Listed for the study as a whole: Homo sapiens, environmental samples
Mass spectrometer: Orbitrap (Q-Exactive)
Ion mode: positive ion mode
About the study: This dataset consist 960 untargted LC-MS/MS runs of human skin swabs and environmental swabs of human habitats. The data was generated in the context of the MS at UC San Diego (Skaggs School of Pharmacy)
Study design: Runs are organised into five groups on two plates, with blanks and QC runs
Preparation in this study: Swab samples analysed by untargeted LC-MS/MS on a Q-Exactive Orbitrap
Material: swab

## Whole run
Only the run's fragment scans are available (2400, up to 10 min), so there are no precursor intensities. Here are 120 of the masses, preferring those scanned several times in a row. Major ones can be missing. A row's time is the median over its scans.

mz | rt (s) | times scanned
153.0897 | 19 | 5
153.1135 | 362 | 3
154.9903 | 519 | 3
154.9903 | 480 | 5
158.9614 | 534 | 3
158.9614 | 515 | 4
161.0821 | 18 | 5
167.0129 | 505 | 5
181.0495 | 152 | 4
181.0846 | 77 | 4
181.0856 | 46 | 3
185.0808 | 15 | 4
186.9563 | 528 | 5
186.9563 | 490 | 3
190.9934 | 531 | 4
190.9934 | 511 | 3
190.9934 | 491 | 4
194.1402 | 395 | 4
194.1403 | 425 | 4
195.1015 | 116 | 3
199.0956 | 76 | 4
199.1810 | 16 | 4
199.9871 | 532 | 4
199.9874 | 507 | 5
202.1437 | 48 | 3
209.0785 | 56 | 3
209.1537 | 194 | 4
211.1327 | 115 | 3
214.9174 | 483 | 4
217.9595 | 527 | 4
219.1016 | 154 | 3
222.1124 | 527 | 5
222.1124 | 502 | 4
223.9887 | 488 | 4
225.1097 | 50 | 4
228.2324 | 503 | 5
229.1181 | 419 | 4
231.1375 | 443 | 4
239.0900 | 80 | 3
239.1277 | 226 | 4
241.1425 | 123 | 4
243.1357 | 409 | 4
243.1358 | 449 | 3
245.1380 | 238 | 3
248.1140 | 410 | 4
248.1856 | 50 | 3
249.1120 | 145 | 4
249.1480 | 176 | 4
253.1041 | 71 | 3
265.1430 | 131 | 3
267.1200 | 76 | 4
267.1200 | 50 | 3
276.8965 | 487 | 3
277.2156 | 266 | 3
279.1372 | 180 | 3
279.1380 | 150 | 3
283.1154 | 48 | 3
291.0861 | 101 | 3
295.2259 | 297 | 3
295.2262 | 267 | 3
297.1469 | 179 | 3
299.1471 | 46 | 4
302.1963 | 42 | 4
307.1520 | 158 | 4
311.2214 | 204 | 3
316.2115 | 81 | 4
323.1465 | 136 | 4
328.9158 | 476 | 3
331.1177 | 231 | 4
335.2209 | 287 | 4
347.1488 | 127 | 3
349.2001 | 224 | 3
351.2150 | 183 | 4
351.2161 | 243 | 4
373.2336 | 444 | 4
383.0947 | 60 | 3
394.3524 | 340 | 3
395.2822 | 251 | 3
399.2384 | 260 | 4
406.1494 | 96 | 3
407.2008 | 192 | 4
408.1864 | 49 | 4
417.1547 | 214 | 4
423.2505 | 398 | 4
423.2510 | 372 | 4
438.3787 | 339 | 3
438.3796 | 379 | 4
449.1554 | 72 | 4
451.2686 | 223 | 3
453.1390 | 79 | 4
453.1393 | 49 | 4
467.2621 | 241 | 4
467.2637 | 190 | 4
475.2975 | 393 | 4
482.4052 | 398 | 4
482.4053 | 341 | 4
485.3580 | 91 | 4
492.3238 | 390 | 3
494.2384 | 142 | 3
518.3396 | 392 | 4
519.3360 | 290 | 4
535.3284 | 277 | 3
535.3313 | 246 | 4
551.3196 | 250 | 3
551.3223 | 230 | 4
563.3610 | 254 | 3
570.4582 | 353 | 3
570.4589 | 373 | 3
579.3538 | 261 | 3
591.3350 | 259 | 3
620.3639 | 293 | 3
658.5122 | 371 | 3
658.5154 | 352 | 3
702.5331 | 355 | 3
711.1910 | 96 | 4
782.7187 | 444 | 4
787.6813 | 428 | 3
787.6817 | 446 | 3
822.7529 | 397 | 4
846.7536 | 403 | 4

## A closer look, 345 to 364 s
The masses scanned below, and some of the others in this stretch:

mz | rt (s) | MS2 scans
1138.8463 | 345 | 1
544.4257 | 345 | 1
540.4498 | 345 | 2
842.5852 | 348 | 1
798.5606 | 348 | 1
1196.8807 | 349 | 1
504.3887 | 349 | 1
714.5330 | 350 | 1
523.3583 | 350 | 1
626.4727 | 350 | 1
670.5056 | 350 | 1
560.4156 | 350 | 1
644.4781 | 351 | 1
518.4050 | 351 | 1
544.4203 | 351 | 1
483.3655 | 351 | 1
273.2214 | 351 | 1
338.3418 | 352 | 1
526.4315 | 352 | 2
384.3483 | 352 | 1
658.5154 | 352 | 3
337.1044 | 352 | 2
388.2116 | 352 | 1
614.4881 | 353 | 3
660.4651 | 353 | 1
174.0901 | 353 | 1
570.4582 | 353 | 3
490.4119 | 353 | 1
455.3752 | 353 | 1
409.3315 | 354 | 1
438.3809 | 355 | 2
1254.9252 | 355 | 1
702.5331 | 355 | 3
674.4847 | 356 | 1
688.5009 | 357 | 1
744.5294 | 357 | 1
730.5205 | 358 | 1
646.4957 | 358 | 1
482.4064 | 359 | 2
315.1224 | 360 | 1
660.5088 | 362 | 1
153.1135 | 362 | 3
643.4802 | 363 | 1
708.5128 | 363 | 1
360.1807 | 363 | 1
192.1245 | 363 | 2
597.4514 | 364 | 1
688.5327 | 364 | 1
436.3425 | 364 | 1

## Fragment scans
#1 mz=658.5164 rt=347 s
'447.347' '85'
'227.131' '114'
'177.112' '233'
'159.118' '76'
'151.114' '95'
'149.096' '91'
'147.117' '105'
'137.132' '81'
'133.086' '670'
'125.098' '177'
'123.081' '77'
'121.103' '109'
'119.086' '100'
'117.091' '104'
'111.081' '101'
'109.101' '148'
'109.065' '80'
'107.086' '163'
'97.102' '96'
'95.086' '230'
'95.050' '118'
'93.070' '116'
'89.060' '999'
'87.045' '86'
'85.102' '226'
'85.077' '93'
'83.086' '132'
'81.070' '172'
Fragments with one fitting formula: 159.118 C12H15+, 147.117 C11H15+, 137.132 C10H17+, 119.086 C9H11+, 117.091 C6H13O2+, 111.081 C7H11O+, 109.101 C8H13+, 109.065 C7H9O+, 107.086 C8H11+, 97.102 C7H13+, 95.086 C7H11+, 95.050 C6H7O+, 93.070 C7H9+, 89.060 C4H9O2+, 87.045 C4H7O2+, 85.102 C6H13+, 85.077 C4H9N2+, 83.086 C6H11+, 81.070 C6H9+. Commonly read as 89.060 (polyethylene glycol unit), though other structures fit.

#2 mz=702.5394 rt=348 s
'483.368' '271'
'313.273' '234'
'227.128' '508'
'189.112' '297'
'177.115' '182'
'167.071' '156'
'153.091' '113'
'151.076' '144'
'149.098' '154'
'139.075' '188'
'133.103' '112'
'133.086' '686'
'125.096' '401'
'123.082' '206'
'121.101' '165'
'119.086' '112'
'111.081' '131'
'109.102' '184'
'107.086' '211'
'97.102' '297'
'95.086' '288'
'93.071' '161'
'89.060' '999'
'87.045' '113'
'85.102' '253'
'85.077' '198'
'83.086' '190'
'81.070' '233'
Tentative composition C35H76NO12+. This scan alone may not settle the call.
Fragment ions:
  313.273: C19H37O3+
  227.128: C12H19O4+
  189.112: C9H17O4+
  177.115: C11H15NO+•
  167.071: C9H11O3+
  151.076: C9H11O2+
  139.075: C8H11O2+
  119.086: C9H11+
  111.081: C7H11O+
  109.102: C8H13+
  107.086: C8H11+
  97.102: C7H13+
  95.086: C7H11+
  89.060: C4H9O2+
  87.045: C4H7O2+
  85.102: C6H13+
  83.086: C6H11+
  81.070: C6H9+

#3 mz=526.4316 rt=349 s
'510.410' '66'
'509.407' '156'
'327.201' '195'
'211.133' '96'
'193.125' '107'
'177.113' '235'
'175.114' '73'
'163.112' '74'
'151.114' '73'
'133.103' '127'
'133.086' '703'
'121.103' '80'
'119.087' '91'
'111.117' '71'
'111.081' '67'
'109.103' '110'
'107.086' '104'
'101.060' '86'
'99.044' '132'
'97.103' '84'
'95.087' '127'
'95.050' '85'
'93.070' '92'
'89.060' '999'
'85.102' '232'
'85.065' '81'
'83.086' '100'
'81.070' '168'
Ion C27H60NO8+, likely [M+NH4]+ of C27H56O8; structure open. Likely class: Organooxygen compounds. This scan alone may not settle the call.
Fragment ions:
  509.407: C27H57O8+
  327.201: C14H31O8+
  211.133: C12H19O3+
  163.112: C11H15O+
  111.117: C8H15+
  111.081: C7H11O+
  107.086: C8H11+
  101.060: C5H9O2+
  99.044: C5H7O2+
  95.050: C6H7O+
  93.070: C7H9+
  85.102: C6H13+
  85.065: C5H9O+
  83.086: C6H11+
  81.070: C6H9+

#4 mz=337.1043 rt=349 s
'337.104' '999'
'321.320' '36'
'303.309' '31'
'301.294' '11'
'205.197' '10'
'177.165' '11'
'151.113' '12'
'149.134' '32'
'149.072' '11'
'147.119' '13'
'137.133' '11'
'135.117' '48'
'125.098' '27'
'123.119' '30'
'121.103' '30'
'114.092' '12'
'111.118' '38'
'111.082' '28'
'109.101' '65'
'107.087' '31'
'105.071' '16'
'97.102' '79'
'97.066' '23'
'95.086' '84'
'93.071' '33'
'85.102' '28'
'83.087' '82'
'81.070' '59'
Composition C18H18NaO5+; not identified further. This ion alone may not settle the call.

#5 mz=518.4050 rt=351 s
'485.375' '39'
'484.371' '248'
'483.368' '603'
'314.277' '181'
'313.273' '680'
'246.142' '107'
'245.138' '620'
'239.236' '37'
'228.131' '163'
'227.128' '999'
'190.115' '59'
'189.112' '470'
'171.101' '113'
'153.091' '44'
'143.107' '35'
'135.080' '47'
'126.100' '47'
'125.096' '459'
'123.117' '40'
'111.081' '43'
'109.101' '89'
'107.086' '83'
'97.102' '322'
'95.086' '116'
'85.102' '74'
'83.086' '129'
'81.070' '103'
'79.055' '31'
Tentative composition C28H56NO7+.
Fragment ions:
  483.368: C28H51O6+
  313.273: C19H37O3+
  245.138: C12H21O5+
  227.128: C12H19O4+
  189.112: C9H17O4+
  171.101: C9H15O3+
  123.117: C9H15+
  111.081: C7H11O+
  109.101: C8H13+
  107.086: C8H11+
  97.102: C7H13+
  95.086: C7H11+
  85.102: C6H13+
  83.086: C6H11+
  81.070: C6H9+

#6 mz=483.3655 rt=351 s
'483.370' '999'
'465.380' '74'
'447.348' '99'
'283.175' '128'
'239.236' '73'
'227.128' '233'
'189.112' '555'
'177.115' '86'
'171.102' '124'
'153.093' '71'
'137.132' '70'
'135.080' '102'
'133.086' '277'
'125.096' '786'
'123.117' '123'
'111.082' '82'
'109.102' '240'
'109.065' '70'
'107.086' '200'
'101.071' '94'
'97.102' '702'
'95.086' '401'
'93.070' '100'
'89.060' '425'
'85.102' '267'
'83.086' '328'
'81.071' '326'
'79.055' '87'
Tentative composition C28H51O6+. Possibly formed in the source.
Fragment ions:
  483.370: C28H51O6+ (precursor)
  447.348: C28H47O4+
  239.236: C16H31O+
  227.128: C12H19O4+
  189.112: C9H17O4+
  171.102: C9H15O3+
  137.132: C10H17+
  123.117: C9H15+
  109.102: C8H13+
  109.065: C7H9O+
  107.086: C8H11+
  97.102: C7H13+
  95.086: C7H11+
  93.070: C7H9+
  85.102: C6H13+
  83.086: C6H11+
  81.071: C6H9+
  79.055: C6H7+

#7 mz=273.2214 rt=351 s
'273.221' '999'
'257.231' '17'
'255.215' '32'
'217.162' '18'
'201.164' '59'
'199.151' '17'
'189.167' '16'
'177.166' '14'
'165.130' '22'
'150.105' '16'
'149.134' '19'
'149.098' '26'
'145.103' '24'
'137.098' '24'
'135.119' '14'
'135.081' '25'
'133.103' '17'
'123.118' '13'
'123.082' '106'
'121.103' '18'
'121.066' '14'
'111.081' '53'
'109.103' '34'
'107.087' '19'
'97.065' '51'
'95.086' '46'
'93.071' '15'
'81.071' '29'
Tentative composition C19H29O+. This scan alone may not settle the call.

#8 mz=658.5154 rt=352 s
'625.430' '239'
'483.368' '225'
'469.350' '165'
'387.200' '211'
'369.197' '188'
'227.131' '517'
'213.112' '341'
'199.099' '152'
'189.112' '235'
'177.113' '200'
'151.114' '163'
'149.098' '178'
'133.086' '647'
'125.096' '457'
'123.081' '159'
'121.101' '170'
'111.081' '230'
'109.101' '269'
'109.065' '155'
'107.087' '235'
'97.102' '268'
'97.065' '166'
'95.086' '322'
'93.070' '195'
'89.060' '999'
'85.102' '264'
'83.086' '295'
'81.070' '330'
Fragments with one fitting formula: 111.081 C7H11O+, 109.101 C8H13+, 109.065 C7H9O+, 97.102 C7H13+, 97.065 C6H9O+, 95.086 C7H11+, 93.070 C7H9+, 89.060 C4H9O2+, 85.102 C6H13+, 83.086 C6H11+, 81.070 C6H9+. Commonly read as 89.060 (polyethylene glycol unit), though other structures fit.

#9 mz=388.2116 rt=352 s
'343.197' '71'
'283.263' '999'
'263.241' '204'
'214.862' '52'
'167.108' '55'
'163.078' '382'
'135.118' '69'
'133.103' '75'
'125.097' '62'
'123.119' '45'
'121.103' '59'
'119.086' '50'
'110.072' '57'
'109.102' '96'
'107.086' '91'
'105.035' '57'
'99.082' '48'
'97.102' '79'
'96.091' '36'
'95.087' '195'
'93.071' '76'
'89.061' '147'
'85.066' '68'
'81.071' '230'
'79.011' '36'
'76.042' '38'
Tentative composition C22H30NO5+. This scan alone may not settle the call. Some main peaks are unassigned, so the spectrum may be mixed.

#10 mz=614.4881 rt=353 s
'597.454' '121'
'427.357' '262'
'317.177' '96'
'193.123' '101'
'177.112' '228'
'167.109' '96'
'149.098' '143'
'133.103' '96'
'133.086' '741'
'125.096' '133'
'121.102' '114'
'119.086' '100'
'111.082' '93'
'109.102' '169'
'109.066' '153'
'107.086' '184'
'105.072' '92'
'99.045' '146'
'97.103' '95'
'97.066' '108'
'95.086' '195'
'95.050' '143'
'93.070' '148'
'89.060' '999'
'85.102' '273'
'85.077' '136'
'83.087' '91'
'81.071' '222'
Fragments with one fitting formula: 119.086 C9H11+, 109.102 C8H13+, 107.086 C8H11+, 99.045 C5H7O2+, 95.086 C7H11+, 95.050 C6H7O+, 93.070 C7H9+, 89.060 C4H9O2+, 85.102 C6H13+, 85.077 C4H9N2+. Commonly read as 89.060 (polyethylene glycol unit), though other structures fit.

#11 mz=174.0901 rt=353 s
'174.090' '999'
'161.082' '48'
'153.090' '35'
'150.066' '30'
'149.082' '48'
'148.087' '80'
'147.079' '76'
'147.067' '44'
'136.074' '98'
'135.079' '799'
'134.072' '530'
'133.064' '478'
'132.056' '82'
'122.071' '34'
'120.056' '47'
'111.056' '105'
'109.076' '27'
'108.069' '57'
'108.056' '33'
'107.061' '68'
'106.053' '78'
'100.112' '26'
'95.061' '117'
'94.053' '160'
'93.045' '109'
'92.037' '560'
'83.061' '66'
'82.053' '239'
Fragments with one fitting formula: 161.082 C8H9N4+, 147.067 C7H7N4+, 134.072 C7H8N3+, 132.056 C7H6N3+, 107.061 C6H7N2+.

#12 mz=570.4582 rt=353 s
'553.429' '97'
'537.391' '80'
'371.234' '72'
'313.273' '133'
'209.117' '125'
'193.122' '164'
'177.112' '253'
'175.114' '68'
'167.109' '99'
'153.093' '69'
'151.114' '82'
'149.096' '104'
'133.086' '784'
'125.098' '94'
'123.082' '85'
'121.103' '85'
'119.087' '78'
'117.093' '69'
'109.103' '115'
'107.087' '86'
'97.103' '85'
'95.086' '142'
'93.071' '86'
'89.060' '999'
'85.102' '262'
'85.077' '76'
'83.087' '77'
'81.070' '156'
Ion C29H64NO9+, likely [M+NH4]+ of C29H60O9; structure open. This scan alone may not settle the call.
Fragment ions:
  553.429: C29H61O9+
  313.273: C19H37O3+
  209.117: C12H17O3+
  193.122: C12H17O2+
  177.112: C8H17O4+
  95.086: C7H11+
  89.060: C4H9O2+
  85.102: C6H13+
  81.070: C6H9+

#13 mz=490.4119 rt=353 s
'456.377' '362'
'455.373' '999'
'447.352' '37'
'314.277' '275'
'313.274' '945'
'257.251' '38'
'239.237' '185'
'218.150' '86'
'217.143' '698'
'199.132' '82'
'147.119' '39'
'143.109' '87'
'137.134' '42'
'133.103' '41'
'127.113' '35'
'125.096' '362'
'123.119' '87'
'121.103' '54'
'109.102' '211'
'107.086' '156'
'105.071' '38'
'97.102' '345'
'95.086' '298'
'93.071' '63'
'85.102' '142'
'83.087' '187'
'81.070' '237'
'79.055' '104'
Tentative composition C27H56NO6+.
Fragment ions:
  455.373: C27H51O5+
  313.274: C19H37O3+
  239.237: C16H31O+
  217.143: C11H21O4+
  199.132: C11H19O3+
  109.102: C8H13+
  107.086: C8H11+
  97.102: C7H13+
  95.086: C7H11+
  85.102: C6H13+
  81.070: C6H9+
  79.055: C6H7+

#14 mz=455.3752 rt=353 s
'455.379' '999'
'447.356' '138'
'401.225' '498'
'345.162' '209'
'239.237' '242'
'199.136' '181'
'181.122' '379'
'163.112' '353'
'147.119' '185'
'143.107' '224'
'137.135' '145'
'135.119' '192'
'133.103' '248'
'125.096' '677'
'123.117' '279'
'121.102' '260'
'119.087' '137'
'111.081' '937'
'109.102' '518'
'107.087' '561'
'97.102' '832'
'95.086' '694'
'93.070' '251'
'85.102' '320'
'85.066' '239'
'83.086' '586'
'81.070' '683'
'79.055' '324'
Fragments with one fitting formula: 143.107 C8H15O2+, 123.117 C9H15+, 111.081 C7H11O+, 109.102 C8H13+, 97.102 C7H13+, 95.086 C7H11+, 93.070 C7H9+, 85.102 C6H13+, 85.066 C5H9O+, 83.086 C6H11+, 81.070 C6H9+, 79.055 C6H7+. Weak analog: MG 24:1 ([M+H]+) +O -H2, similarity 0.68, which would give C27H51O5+.

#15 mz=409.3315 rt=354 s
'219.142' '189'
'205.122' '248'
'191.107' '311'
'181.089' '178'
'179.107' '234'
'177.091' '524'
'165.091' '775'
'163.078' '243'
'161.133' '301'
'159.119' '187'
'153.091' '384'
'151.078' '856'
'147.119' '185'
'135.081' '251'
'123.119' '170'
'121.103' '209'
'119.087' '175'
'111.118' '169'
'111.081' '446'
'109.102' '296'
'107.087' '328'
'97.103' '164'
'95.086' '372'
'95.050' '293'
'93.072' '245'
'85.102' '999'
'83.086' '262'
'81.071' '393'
Ion C25H45O4+, likely [M+H]+ of C25H44O4; structure open.
Fragment ions:
  205.122: C13H17O2+
  191.107: C12H15O2+
  179.107: C11H15O2+
  177.091: C11H13O2+
  165.091: C10H13O2+
  161.133: C12H17+
  111.081: C7H11O+
  109.102: C8H13+
  95.086: C7H11+
  95.050: C6H7O+
  85.102: C6H13+
  83.086: C6H11+

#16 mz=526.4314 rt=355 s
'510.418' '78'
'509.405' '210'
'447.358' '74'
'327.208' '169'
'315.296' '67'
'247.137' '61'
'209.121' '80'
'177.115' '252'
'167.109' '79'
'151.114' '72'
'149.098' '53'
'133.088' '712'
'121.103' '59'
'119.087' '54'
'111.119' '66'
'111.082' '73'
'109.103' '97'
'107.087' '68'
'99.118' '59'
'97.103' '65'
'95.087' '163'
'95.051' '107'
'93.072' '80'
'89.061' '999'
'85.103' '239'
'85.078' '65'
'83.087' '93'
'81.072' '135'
Composition C27H60NO8+; not identified further. This scan alone may not settle the call. Some main peaks are unassigned, so the spectrum may be mixed.

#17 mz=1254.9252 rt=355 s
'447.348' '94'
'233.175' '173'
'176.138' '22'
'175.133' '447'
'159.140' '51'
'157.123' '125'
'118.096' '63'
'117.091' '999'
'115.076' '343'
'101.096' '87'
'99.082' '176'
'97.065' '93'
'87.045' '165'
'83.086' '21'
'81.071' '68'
Likely CC(O)COC(C)COC(C)COC(C)COC(C)COC(C)COC(C)COC(C)COC(C)COC(C)COC(C)COC(C)COC(C)COC(C)COC(C)COC(C)COC(C)COC(C)COC(C)COC(C)COC(C)CO (C63H128O22, [M+NH4]+).
Candidates for C63H128O22 [M+NH4]+, with the chance of each:
  76% CC(O)COC(C)COC(C)COC(C)COC(C)COC(C)COC(C)COC(C)COC(C)COC(C)COC(C)COC(C)COC(C)COC(C)COC(C)COC(C)COC(C)COC(C)COC(C)COC(C)COC(C)CO
  24% other
Fragment ions:
  447.348: C28H47O4+
  233.175: C12H25O4+
  175.133: C9H19O3+
  157.123: C9H17O2+
  117.091: C6H13O2+
  115.076: C6H11O2+
  101.096: C6H13O+
  97.065: C6H9O+
  87.045: C4H7O2+

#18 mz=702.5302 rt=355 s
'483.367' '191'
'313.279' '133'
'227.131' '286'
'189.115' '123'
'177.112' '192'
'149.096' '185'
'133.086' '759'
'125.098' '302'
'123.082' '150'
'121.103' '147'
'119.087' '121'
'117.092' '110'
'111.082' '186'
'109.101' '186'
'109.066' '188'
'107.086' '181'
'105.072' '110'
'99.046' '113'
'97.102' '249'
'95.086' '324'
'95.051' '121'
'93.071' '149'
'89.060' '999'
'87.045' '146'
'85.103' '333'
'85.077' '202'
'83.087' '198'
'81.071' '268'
Fragments with one fitting formula: 109.101 C8H13+, 107.086 C8H11+, 97.102 C7H13+, 95.086 C7H11+, 89.060 C4H9O2+, 85.077 C4H9N2+, 81.071 C6H9+. Commonly read as 89.060 (polyethylene glycol unit), though other structures fit.

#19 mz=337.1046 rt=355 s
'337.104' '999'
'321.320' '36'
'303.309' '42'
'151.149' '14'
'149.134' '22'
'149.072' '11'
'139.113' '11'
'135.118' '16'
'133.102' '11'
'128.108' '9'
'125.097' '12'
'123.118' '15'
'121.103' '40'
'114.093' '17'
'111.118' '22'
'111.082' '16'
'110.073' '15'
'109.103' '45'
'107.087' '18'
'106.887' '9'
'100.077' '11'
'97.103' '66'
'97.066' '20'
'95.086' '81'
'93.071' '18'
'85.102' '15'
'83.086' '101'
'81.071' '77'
Composition C18H18NaO5+; not identified further. This ion alone may not settle the call.

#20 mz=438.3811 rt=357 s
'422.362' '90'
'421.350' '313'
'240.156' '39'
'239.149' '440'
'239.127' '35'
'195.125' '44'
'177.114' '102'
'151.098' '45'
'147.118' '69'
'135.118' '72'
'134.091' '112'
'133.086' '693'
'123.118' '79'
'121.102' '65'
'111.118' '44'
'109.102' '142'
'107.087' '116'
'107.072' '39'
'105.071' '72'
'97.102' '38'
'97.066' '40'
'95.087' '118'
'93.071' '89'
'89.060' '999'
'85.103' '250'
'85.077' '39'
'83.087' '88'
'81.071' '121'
Ion C23H52NO6+, likely [M+NH4]+ of C23H48O6; structure open. Likely class: Organooxygen compounds. This scan alone may not settle the call.
Fragment ions:
  239.149: C10H23O6+
  109.102: C8H13+
  105.071: C8H9+

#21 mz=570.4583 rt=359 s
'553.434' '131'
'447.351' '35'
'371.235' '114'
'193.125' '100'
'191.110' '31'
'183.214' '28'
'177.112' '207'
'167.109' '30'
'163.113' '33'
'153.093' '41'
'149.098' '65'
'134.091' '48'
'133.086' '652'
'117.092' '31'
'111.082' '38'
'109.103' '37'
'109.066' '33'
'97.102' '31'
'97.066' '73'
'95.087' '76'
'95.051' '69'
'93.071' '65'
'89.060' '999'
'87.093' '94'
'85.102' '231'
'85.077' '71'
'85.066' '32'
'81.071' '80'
Ion C29H64NO9+, likely [M+NH4]+ of C29H60O9; structure open. This scan alone may not settle the call.
Fragment ions:
  553.434: C29H61O9+
  177.112: C8H17O4+
  89.060: C4H9O2+
  85.102: C6H13+

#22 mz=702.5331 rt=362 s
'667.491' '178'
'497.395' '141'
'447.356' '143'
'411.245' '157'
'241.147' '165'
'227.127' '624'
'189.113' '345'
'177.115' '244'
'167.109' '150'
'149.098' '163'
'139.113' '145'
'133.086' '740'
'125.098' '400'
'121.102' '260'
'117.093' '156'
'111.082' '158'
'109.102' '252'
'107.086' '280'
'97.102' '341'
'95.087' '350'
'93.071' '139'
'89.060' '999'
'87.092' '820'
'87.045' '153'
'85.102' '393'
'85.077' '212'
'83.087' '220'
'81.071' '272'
Tentative composition C35H76NO12+. This scan alone may not settle the call.
Fragment ions:
  241.147: C16H19NO+•
  227.127: C12H19O4+
  189.113: C9H17O4+
  177.115: C11H15NO+•
  109.102: C8H13+
  107.086: C8H11+
  97.102: C7H13+
  89.060: C4H9O2+
  85.102: C6H13+
  81.071: C6H9+

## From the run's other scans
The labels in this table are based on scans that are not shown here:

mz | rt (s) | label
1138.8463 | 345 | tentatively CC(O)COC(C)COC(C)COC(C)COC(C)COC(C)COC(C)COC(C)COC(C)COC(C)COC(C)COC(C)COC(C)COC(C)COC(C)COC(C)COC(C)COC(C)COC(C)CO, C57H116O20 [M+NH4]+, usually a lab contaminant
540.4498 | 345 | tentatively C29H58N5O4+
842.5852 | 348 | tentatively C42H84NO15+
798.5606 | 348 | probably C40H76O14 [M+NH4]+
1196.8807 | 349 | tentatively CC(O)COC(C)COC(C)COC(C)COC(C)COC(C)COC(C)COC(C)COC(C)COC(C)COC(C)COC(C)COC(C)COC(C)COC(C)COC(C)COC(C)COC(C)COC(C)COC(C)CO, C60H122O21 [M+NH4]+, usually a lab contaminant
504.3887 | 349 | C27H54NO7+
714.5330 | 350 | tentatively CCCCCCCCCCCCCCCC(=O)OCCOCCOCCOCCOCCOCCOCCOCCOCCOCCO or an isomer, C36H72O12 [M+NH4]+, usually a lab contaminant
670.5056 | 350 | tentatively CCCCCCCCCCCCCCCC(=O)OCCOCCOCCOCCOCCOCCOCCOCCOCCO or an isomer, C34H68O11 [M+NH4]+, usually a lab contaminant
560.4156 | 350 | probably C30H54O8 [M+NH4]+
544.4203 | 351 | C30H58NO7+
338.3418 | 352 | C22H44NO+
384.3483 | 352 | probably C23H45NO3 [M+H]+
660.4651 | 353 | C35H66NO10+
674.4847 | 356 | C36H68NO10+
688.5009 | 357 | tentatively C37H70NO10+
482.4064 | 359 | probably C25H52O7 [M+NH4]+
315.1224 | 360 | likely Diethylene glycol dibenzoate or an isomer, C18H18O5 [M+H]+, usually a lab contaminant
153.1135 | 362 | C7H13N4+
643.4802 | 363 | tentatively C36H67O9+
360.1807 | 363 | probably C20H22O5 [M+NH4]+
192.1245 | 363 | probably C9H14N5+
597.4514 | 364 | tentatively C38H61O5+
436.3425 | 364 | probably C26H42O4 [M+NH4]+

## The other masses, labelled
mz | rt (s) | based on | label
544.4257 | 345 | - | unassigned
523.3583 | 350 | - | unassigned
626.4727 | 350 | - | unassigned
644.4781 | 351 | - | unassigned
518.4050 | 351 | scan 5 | tentatively C28H56NO7+
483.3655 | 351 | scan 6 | tentatively C28H51O6+
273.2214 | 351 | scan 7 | tentatively C19H29O+
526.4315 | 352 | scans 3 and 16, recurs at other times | probably C27H56O8 [M+NH4]+ (perhaps background, or a peak's tail)
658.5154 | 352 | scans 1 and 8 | unassigned
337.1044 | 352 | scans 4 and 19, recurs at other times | probably C18H18NaO5+ (perhaps background, or a peak's tail)
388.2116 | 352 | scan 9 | tentatively C22H30NO5+ (the spectrum may be mixed)
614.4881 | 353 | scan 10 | unassigned
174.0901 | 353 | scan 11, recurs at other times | unassigned (perhaps background, or a peak's tail)
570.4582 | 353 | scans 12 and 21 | probably C29H60O9 [M+NH4]+
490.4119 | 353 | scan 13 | tentatively C27H56NO6+
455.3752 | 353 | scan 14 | unassigned
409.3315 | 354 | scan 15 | probably C25H44O4 [M+H]+
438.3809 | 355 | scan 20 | probably C23H48O6 [M+NH4]+
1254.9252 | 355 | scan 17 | likely CC(O)COC(C)COC(C)COC(C)COC(C)COC(C)COC(C)COC(C)COC(C)COC(C)COC(C)COC(C)COC(C)COC(C)COC(C)COC(C)COC(C)COC(C)COC(C)COC(C)COC(C)CO, C63H128O22 [M+NH4]+, usually a lab contaminant
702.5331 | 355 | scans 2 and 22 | tentatively C35H76NO12+
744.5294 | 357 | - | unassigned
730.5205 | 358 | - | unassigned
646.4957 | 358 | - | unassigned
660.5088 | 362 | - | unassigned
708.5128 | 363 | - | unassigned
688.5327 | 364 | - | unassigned